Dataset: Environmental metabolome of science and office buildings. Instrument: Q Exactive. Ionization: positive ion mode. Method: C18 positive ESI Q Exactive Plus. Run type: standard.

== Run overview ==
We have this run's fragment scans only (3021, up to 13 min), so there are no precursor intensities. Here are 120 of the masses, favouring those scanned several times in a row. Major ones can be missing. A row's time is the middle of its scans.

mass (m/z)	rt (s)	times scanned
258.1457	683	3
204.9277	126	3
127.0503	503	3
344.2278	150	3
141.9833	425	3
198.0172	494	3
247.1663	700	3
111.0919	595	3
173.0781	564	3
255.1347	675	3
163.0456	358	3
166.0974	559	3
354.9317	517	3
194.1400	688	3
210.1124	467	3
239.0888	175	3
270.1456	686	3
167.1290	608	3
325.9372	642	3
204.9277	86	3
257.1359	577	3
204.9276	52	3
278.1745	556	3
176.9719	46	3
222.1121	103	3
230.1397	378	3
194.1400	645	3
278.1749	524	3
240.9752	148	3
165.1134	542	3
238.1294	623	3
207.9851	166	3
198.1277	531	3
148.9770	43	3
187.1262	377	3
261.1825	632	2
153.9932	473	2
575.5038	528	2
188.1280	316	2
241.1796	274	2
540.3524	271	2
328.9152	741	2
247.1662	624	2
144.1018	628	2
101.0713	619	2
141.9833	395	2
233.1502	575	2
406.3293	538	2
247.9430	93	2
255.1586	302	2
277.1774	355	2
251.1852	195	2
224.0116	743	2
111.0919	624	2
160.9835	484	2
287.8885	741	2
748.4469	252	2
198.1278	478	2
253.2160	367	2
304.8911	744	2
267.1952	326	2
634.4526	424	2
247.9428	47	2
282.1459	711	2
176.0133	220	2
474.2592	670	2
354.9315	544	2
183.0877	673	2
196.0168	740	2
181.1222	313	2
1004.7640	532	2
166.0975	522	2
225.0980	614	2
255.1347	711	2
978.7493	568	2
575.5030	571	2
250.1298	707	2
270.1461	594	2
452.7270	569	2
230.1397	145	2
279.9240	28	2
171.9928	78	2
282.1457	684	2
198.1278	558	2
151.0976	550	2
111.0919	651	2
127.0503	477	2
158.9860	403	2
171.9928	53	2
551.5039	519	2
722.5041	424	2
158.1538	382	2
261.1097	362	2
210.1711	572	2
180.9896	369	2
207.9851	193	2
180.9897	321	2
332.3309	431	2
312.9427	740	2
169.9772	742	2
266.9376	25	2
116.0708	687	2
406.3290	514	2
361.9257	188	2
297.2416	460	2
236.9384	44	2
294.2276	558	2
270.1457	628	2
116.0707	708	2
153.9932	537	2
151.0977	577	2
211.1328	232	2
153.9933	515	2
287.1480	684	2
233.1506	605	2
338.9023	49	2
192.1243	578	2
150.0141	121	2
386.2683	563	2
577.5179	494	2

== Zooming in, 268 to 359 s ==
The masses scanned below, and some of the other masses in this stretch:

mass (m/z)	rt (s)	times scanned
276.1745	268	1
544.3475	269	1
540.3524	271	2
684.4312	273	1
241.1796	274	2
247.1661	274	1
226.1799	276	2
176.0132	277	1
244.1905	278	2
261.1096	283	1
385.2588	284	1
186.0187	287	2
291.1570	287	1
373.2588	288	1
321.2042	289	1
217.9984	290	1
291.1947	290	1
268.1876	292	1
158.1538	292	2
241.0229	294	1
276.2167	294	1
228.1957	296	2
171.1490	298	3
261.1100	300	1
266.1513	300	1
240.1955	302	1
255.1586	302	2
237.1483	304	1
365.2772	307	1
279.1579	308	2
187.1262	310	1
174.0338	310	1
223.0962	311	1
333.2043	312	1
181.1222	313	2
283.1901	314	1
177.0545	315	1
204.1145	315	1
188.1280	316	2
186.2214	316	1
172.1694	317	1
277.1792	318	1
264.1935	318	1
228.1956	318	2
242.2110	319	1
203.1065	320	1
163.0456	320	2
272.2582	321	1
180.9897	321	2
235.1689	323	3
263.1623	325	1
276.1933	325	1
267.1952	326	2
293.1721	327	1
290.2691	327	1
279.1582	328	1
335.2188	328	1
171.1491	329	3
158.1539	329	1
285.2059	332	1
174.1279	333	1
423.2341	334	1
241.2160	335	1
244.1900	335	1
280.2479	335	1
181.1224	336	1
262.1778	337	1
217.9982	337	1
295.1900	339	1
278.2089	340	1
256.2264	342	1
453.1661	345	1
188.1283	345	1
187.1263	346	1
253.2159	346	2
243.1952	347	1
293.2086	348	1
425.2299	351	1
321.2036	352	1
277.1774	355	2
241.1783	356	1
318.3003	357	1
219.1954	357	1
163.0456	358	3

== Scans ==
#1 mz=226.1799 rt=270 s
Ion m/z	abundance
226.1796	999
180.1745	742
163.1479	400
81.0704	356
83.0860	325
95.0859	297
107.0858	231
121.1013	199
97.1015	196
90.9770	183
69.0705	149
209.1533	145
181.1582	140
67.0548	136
Fragments: 180.1745 C12H22N+, 163.1479 C12H19+, 81.0704 C6H9+. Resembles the [M+H-H2O]+ spectrum of FA 13:1;O2 (m/z 227.1642); the precursor differs by +HN -O. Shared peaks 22, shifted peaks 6. Ion formula C13H24NO2+. Reads as O replaced by NH (such as acid to amide). The link is tentative.

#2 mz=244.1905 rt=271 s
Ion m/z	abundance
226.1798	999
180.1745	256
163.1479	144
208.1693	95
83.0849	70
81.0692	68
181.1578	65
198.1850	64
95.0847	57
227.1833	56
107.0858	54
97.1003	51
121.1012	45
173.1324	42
Peaks explained: 226.1798 C13H24NO2+, 208.1693 C13H22NO+, 180.1745 C12H22N+, 163.1479 C12H19+. Ion C13H26NO3+, likely [M+H]+ of C13H25NO3; structure open. Confidence 0.99. Class: Fatty Acyls.
Ranked candidates for C13H25NO3 [M+H]+: 13-amino-13-oxotridecanoic acid, NC(=O)CCCCCCCCCCCC(=O)O (in silico) (0.21); something else (0.79)

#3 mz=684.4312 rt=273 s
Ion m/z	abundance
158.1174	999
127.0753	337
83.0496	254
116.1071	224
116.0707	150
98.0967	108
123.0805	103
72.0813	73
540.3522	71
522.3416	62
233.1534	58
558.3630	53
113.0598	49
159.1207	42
Assigned product ions: 158.1174 C8H16NO2+, 127.0753 C7H11O2+, 116.1071 C6H14NO+, 116.0707 C5H10NO2+, 98.0967 C6H12N+, 83.0496 C5H7O+. Ion C36H62NO11+, likely [M+H]+ of C36H61NO11; structure open. Confidence 0.92. Class: Organooxygen compounds.

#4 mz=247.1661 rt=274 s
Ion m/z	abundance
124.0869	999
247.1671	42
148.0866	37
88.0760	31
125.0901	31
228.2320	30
The ion is C12H19N6+. Confidence 0.97.

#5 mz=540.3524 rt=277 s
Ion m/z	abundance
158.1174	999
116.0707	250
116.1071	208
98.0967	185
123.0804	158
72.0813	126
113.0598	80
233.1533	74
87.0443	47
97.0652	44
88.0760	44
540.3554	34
Fragments: 158.1174 C8H16NO2+, 123.0804 C8H11O+, 116.1071 C6H14NO+, 116.0707 C5H10NO2+, 98.0967 C6H12N+, 72.0813 C4H10N+. The ion is C29H50NO8+. Confidence 1.00. Class: Organooxygen compounds.

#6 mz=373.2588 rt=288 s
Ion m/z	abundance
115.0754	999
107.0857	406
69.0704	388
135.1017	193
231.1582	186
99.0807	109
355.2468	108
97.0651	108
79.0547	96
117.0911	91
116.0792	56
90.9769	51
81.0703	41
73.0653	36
Fragment formulas: 115.0754 C6H11O2+, 107.0857 C8H11+. Ion C20H37O6+, likely [M+H]+ of C20H36O6; structure open. Confidence 0.94. Class: Fatty Acyls.

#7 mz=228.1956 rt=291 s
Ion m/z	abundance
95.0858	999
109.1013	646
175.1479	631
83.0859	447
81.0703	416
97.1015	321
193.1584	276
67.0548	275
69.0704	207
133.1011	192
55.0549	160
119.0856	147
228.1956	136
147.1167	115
Peaks explained: 175.1479 C13H19+, 109.1013 C8H13+, 95.0858 C7H11+, 83.0859 C6H11+. The ion is C13H26NO2+. Confidence 1.00. Class: Fatty Acyls.

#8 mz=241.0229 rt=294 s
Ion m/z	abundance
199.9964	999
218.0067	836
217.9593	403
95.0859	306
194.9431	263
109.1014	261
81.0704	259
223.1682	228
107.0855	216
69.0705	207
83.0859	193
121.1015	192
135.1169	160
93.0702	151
Not annotated.

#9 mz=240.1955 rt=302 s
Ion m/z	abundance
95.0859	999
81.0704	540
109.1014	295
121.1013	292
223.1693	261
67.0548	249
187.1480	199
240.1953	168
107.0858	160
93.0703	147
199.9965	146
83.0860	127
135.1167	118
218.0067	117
Assigned ions: 223.1693 C14H23O2+, 121.1013 C9H13+, 109.1014 C8H13+, 95.0859 C7H11+, 81.0704 C6H9+, 67.0548 C5H7+. The ion is C14H26NO2+. Confidence 0.99.

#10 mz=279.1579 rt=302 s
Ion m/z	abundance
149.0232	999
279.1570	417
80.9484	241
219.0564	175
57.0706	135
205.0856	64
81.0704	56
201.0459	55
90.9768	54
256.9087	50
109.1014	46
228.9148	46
Peaks explained: 205.0856 C12H13O3+, 149.0232 C8H5O3+, 81.0704 C6H9+, 57.0706 C4H9+. Ion C16H23O4+, likely [M+H]+ of C16H22O4; structure open. Confidence 0.92. Class: Benzene and substituted derivatives.
Ranked candidates for C16H22O4 [M+H]+: Dibutyl phthalate, CCCCOC(=O)c1ccccc1C(=O)OCCCC (0.13); Diisobutyl phthalate, CC(C)COC(=O)c1ccccc1C(=O)OCC(C)C (0.05); O=C1CCC2(CC1)OOC1(O2)C2CC3CC(C2)CC1C3 (0.04); MEHP, CCCCC(CC)COC(=O)c1ccccc1C(=O)O (0.03); something else (0.75)

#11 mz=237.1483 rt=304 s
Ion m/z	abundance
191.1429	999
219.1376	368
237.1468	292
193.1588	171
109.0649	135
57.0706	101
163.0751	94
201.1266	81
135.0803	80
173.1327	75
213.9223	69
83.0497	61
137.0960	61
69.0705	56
Assigned ions: 219.1376 C14H19O2+, 191.1429 C13H19O+. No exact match. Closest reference: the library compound, CC(C(=O)O)=C1CCC2(C)CCC(O)C(C)C2C1=O ([M+H]+ 267.1591), shifted by -30.0106 (-CH2O). 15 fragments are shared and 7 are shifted. Formula C14H20O3, [M+H]+. The formula is firmer than the structure.

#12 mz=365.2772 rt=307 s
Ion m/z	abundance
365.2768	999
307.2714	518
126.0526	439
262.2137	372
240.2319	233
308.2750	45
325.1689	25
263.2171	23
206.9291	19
Assigned ions: 307.2714 C17H36N2NaO+, 262.2137 C15H29NNaO+, 126.0526 C4H9NNaO2+. Lauramidopropyl betaine, CCCCCCCCCCCC(=O)NCCC[N+](C)(C)CC(=O)[O-] or a close isomer (C19H38N2O3, [M+Na]+). Confidence 0.94. Class: Carboxylic acids and derivatives.

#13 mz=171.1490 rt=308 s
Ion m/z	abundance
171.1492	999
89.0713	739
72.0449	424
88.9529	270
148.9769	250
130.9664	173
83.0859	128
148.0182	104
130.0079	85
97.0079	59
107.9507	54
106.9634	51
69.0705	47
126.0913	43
Fragment formulas: 89.0713 C3H9N2O+, 83.0859 C6H11+, 72.0449 C3H6NO+. The ion is C9H19N2O+. Confidence 0.96.
Ranked candidates for C9H18N2O [M+H]+: 3-Cyclohexyl-1,1-dimethylurea, CN(C)C(=O)NC1CCCCC1 (0.37); something else (0.63)

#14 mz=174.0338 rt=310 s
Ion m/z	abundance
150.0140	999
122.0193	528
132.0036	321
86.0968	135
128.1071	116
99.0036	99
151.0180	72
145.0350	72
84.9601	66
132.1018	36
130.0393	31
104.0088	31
Not annotated.

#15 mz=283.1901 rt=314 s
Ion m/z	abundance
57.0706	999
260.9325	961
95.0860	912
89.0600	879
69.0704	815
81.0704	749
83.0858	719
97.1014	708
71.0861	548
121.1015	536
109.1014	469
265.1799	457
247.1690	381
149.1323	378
Fragments: 95.0860 C7H11+, 69.0704 C5H9+, 57.0706 C4H9+. The ion is C16H27O4+. Confidence 0.99.

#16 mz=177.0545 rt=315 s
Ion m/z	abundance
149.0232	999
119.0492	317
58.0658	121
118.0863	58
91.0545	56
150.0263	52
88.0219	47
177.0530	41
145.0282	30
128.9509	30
Assigned product ions: 149.0232 C8H5O3+, 119.0492 C8H7O+. Likely Monoethyl phthalate, CCOC(=O)c1ccccc1C(=O)O (C10H10O4, [M+H-H2O]+). Confidence 0.73.
Ranked candidates for C10H10O4 [M+H-H2O]+: Monoethyl phthalate, CCOC(=O)c1ccccc1C(=O)O (0.73); something else (0.27)

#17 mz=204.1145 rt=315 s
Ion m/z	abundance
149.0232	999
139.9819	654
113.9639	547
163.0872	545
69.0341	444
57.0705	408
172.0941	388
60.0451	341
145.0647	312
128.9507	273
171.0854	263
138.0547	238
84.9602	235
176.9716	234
Fragments with one fitting formula: 69.0341 C4H5O+, 60.0451 C2H6NO+, 57.0705 C4H9+.

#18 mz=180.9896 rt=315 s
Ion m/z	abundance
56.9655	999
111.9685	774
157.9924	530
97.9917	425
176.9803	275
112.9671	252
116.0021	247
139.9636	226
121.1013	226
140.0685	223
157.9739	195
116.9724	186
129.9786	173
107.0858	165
Likely calcium adduct ion: CaC3H6N2O3Na+. Confidence 0.51.

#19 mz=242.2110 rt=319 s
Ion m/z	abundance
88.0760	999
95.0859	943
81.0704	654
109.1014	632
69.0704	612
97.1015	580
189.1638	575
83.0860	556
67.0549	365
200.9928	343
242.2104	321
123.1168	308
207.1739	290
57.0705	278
Fragments: 189.1638 C14H21+, 109.1014 C8H13+, 97.1015 C7H13+, 95.0859 C7H11+, 81.0704 C6H9+, 69.0704 C5H9+. The ion is C14H28NO2+. Confidence 0.99.

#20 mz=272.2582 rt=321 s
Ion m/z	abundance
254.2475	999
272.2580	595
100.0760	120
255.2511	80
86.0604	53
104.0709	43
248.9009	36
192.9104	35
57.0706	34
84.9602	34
Fragment formulas: 254.2475 C16H32NO+, 104.0709 C4H10NO2+, 100.0760 C5H10NO+, 86.0604 C4H8NO+. Ion C16H34NO2+, likely [M+H]+ of C16H33NO2; structure open. Confidence 0.80.
Ranked candidates for C16H33NO2 [M+H]+: CCCCCCCCCCCCN1CCOC(O)C1 (in silico) (0.11); something else (0.89)

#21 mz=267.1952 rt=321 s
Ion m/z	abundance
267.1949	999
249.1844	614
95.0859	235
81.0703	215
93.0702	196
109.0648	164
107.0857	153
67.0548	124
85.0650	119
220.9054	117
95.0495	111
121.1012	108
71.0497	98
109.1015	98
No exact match. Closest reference: FA 18:2;O3 ([M+H-2H2O]+ 293.2111), shifted by -26.0157 (-C2H2). (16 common, 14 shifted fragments) That gives C16H27O3+. The scaffold is a hypothesis.

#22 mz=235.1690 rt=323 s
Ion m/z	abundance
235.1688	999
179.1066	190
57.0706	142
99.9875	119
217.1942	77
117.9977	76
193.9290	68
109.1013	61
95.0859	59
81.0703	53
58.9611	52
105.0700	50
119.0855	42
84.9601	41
Fragments: 179.1066 C11H15O2+, 109.1013 C8H13+, 57.0706 C4H9+. Ion C15H23O2+, likely [M+H]+ of C15H22O2; structure open. Confidence 0.93.

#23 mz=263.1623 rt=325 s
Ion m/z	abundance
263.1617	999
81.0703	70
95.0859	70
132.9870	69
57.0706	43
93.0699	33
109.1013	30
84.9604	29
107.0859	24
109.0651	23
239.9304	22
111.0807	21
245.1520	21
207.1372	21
The ion is C14H24NaO3+. This ion alone may not settle the call. Confidence 0.93.

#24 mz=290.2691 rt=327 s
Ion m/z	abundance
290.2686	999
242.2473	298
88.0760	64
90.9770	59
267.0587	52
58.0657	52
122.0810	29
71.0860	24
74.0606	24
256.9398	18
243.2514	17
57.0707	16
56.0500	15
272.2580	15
Fragment formulas: 242.2473 C15H32NO+, 122.0810 C4H12NO3+, 88.0760 C4H10NO+, 58.0657 C3H8N+. The ion is C16H36NO3+. Confidence 0.99. Class: Organonitrogen compounds.

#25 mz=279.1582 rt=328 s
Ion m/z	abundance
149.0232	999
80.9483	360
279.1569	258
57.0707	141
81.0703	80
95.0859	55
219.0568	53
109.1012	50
Ion C16H23O4+, likely [M+H]+ of C16H22O4; structure open. Confidence 0.93. Class: Benzene and substituted derivatives.
Ranked candidates for C16H22O4 [M+H]+: Dibutyl phthalate, CCCCOC(=O)c1ccccc1C(=O)OCCCC (0.13); Diisobutyl phthalate, CC(C)COC(=O)c1ccccc1C(=O)OCC(C)C (0.05); O=C1CCC2(CC1)OOC1(O2)C2CC3CC(C2)CC1C3 (0.04); MEHP, CCCCC(CC)COC(=O)c1ccccc1C(=O)O (0.03); something else (0.75)

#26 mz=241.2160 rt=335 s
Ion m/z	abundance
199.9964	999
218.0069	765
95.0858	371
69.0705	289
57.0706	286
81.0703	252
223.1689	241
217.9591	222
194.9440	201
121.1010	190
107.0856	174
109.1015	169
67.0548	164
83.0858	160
Fragment formulas: 121.1010 C9H13+, 107.0856 C8H11+, 95.0858 C7H11+, 81.0703 C6H9+, 69.0705 C5H9+, 57.0706 C4H9+. Ion C15H29O2+, likely [M+H]+ of C15H28O2; structure open.

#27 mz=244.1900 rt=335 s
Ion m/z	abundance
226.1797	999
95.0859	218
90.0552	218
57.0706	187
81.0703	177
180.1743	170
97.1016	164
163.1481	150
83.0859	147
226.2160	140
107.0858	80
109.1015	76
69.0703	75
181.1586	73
Assigned ions: 226.1797 C13H24NO2+, 180.1743 C12H22N+, 95.0859 C7H11+, 90.0552 C3H8NO2+, 81.0703 C6H9+, 57.0706 C4H9+. Ion C13H26NO3+, likely [M+H]+ of C13H25NO3; structure open. Confidence 0.84.

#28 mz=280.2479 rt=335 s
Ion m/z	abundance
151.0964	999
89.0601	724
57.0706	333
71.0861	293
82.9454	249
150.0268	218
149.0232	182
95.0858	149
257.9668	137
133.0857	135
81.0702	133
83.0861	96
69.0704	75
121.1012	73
Fragment formulas: 151.0964 C6H15O4+, 95.0858 C7H11+, 71.0861 C5H11+, 57.0706 C4H9+. Ion C14H34NO4+, likely [M+NH4]+ of C14H30O4; structure open. Confidence 0.99. Class: Organooxygen compounds.
Ranked candidates for C14H30O4 [M+NH4]+: 2-[2-(2-octoxyethoxy)ethoxy]ethanol, CCCCCCCCOCCOCCOCCO (0.27); 2-[2-(2-octan-2-yloxyethoxy)ethoxy]ethanol, CCCCCCC(C)OCCOCCOCCO (0.07); 2-[2-(2-octan-3-yloxyethoxy)ethoxy]ethanol, CCCCCC(CC)OCCOCCOCCO (0.05); something else (0.61)

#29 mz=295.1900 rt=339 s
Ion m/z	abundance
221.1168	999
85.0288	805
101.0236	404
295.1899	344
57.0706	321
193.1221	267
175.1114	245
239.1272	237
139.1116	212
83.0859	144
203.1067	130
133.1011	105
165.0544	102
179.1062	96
Ion C17H27O4+, likely [M+H]+ of C17H26O4; structure open. Confidence 0.88.

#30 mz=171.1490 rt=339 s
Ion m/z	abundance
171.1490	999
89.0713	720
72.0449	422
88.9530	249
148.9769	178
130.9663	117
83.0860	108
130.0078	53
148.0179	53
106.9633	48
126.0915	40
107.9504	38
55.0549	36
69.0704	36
Assigned ions: 126.0915 C7H12NO+, 89.0713 C3H9N2O+, 83.0860 C6H11+, 72.0449 C3H6NO+. The ion is C9H19N2O+. Confidence 0.96.
Ranked candidates for C9H18N2O [M+H]+: 3-Cyclohexyl-1,1-dimethylurea, CN(C)C(=O)NC1CCCCC1 (0.37); something else (0.63)

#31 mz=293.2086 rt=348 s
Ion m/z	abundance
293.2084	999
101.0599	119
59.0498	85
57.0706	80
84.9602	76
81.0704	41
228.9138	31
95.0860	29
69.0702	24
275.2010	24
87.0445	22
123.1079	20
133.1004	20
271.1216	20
The ion is C16H30NaO3+. This ion alone may not settle the call. Confidence 0.95.

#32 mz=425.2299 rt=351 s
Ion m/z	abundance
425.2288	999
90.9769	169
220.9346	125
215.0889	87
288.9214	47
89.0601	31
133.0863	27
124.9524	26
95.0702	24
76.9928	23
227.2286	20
Fragments with one fitting formula: 133.0863 C6H13O3+, 89.0601 C4H9O2+.

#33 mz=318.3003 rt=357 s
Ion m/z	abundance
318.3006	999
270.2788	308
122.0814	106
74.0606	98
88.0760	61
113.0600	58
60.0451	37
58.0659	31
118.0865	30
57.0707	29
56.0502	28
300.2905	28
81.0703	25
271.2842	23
Peaks explained: 270.2788 C17H36NO+, 122.0814 C4H12NO3+. The ion is C18H40NO3+. Confidence 0.98. Class: Organonitrogen compounds.

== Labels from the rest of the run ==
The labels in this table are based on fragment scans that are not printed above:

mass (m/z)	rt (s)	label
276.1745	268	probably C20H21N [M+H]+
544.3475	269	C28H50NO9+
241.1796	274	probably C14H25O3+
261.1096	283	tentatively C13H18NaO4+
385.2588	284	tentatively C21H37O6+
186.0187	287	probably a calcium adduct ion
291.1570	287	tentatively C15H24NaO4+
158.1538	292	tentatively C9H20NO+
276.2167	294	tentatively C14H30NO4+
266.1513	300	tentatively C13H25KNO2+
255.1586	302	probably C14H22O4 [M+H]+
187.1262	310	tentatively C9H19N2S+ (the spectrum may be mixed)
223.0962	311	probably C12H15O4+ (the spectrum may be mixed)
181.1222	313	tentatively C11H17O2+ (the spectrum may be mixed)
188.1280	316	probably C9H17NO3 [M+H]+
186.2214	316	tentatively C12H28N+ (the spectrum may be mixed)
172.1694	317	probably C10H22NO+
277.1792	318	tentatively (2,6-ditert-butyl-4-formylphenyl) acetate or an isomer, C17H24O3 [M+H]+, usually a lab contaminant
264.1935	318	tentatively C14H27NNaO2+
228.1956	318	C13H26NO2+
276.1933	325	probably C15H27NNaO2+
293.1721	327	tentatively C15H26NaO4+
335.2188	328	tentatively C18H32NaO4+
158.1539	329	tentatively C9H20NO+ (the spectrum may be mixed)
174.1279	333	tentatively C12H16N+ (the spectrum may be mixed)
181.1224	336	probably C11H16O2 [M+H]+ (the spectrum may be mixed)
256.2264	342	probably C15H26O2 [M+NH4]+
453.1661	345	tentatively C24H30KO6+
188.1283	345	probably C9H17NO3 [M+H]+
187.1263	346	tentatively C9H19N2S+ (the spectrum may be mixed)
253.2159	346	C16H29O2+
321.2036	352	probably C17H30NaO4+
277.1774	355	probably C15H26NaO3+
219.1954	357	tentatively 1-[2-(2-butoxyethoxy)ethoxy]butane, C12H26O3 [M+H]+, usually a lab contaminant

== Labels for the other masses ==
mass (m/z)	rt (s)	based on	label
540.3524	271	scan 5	C29H50NO8+
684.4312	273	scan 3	probably C36H61NO11 [M+H]+
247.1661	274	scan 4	C12H19N6+
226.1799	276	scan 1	C13H24NO2+
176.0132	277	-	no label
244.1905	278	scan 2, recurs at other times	probably C13H25NO3 [M+H]+ (perhaps background, or a peak's tail)
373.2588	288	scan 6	probably C20H36O6 [M+H]+
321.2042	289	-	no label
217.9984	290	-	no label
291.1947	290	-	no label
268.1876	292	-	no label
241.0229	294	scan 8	no label
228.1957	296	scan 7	C13H26NO2+
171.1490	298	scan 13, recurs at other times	C9H19N2O+ (perhaps background, or a peak's tail)
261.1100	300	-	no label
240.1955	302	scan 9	C14H26NO2+
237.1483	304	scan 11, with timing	probably [M+H-H2O]+ of the molecule that gives 255.1586 (C14H22O4)
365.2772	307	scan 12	Lauramidopropyl betaine or an isomer, C19H38N2O3 [M+Na]+, usually a lab contaminant
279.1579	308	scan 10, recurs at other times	probably C16H22O4 [M+H]+ (perhaps background, or a peak's tail)
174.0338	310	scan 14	no label
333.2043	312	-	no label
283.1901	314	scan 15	C16H27O4+
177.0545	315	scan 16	likely Monoethyl phthalate, C10H10O4 [M+H-H2O]+, usually a lab contaminant
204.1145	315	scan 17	no label
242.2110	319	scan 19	C14H28NO2+
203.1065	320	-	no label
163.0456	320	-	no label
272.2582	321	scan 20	probably C16H33NO2 [M+H]+
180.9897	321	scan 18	probably a calcium adduct ion
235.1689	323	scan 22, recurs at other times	probably C15H22O2 [M+H]+ (perhaps background, or a peak's tail)
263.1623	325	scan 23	probably C14H24NaO3+
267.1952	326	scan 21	C16H27O3+
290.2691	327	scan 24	C16H36NO3+
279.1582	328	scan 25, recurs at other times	probably C16H22O4 [M+H]+ (perhaps background, or a peak's tail)
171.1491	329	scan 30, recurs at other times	C9H19N2O+ (perhaps background, or a peak's tail)
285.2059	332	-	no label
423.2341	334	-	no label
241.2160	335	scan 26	probably C15H28O2 [M+H]+
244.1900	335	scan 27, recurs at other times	probably C13H25NO3 [M+H]+ (perhaps background, or a peak's tail)
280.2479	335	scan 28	probably C14H30O4 [M+NH4]+
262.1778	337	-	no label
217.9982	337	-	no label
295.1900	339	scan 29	probably C17H26O4 [M+H]+
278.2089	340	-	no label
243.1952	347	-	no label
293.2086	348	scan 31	probably C16H30NaO3+
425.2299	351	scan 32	no label
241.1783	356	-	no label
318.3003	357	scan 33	C18H40NO3+
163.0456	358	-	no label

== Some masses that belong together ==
- At 302 s, 2 masses probably come from one molecule, C14H22O4: 255.1586 [M+H]+ and 237.1483 [M+H-H2O]+.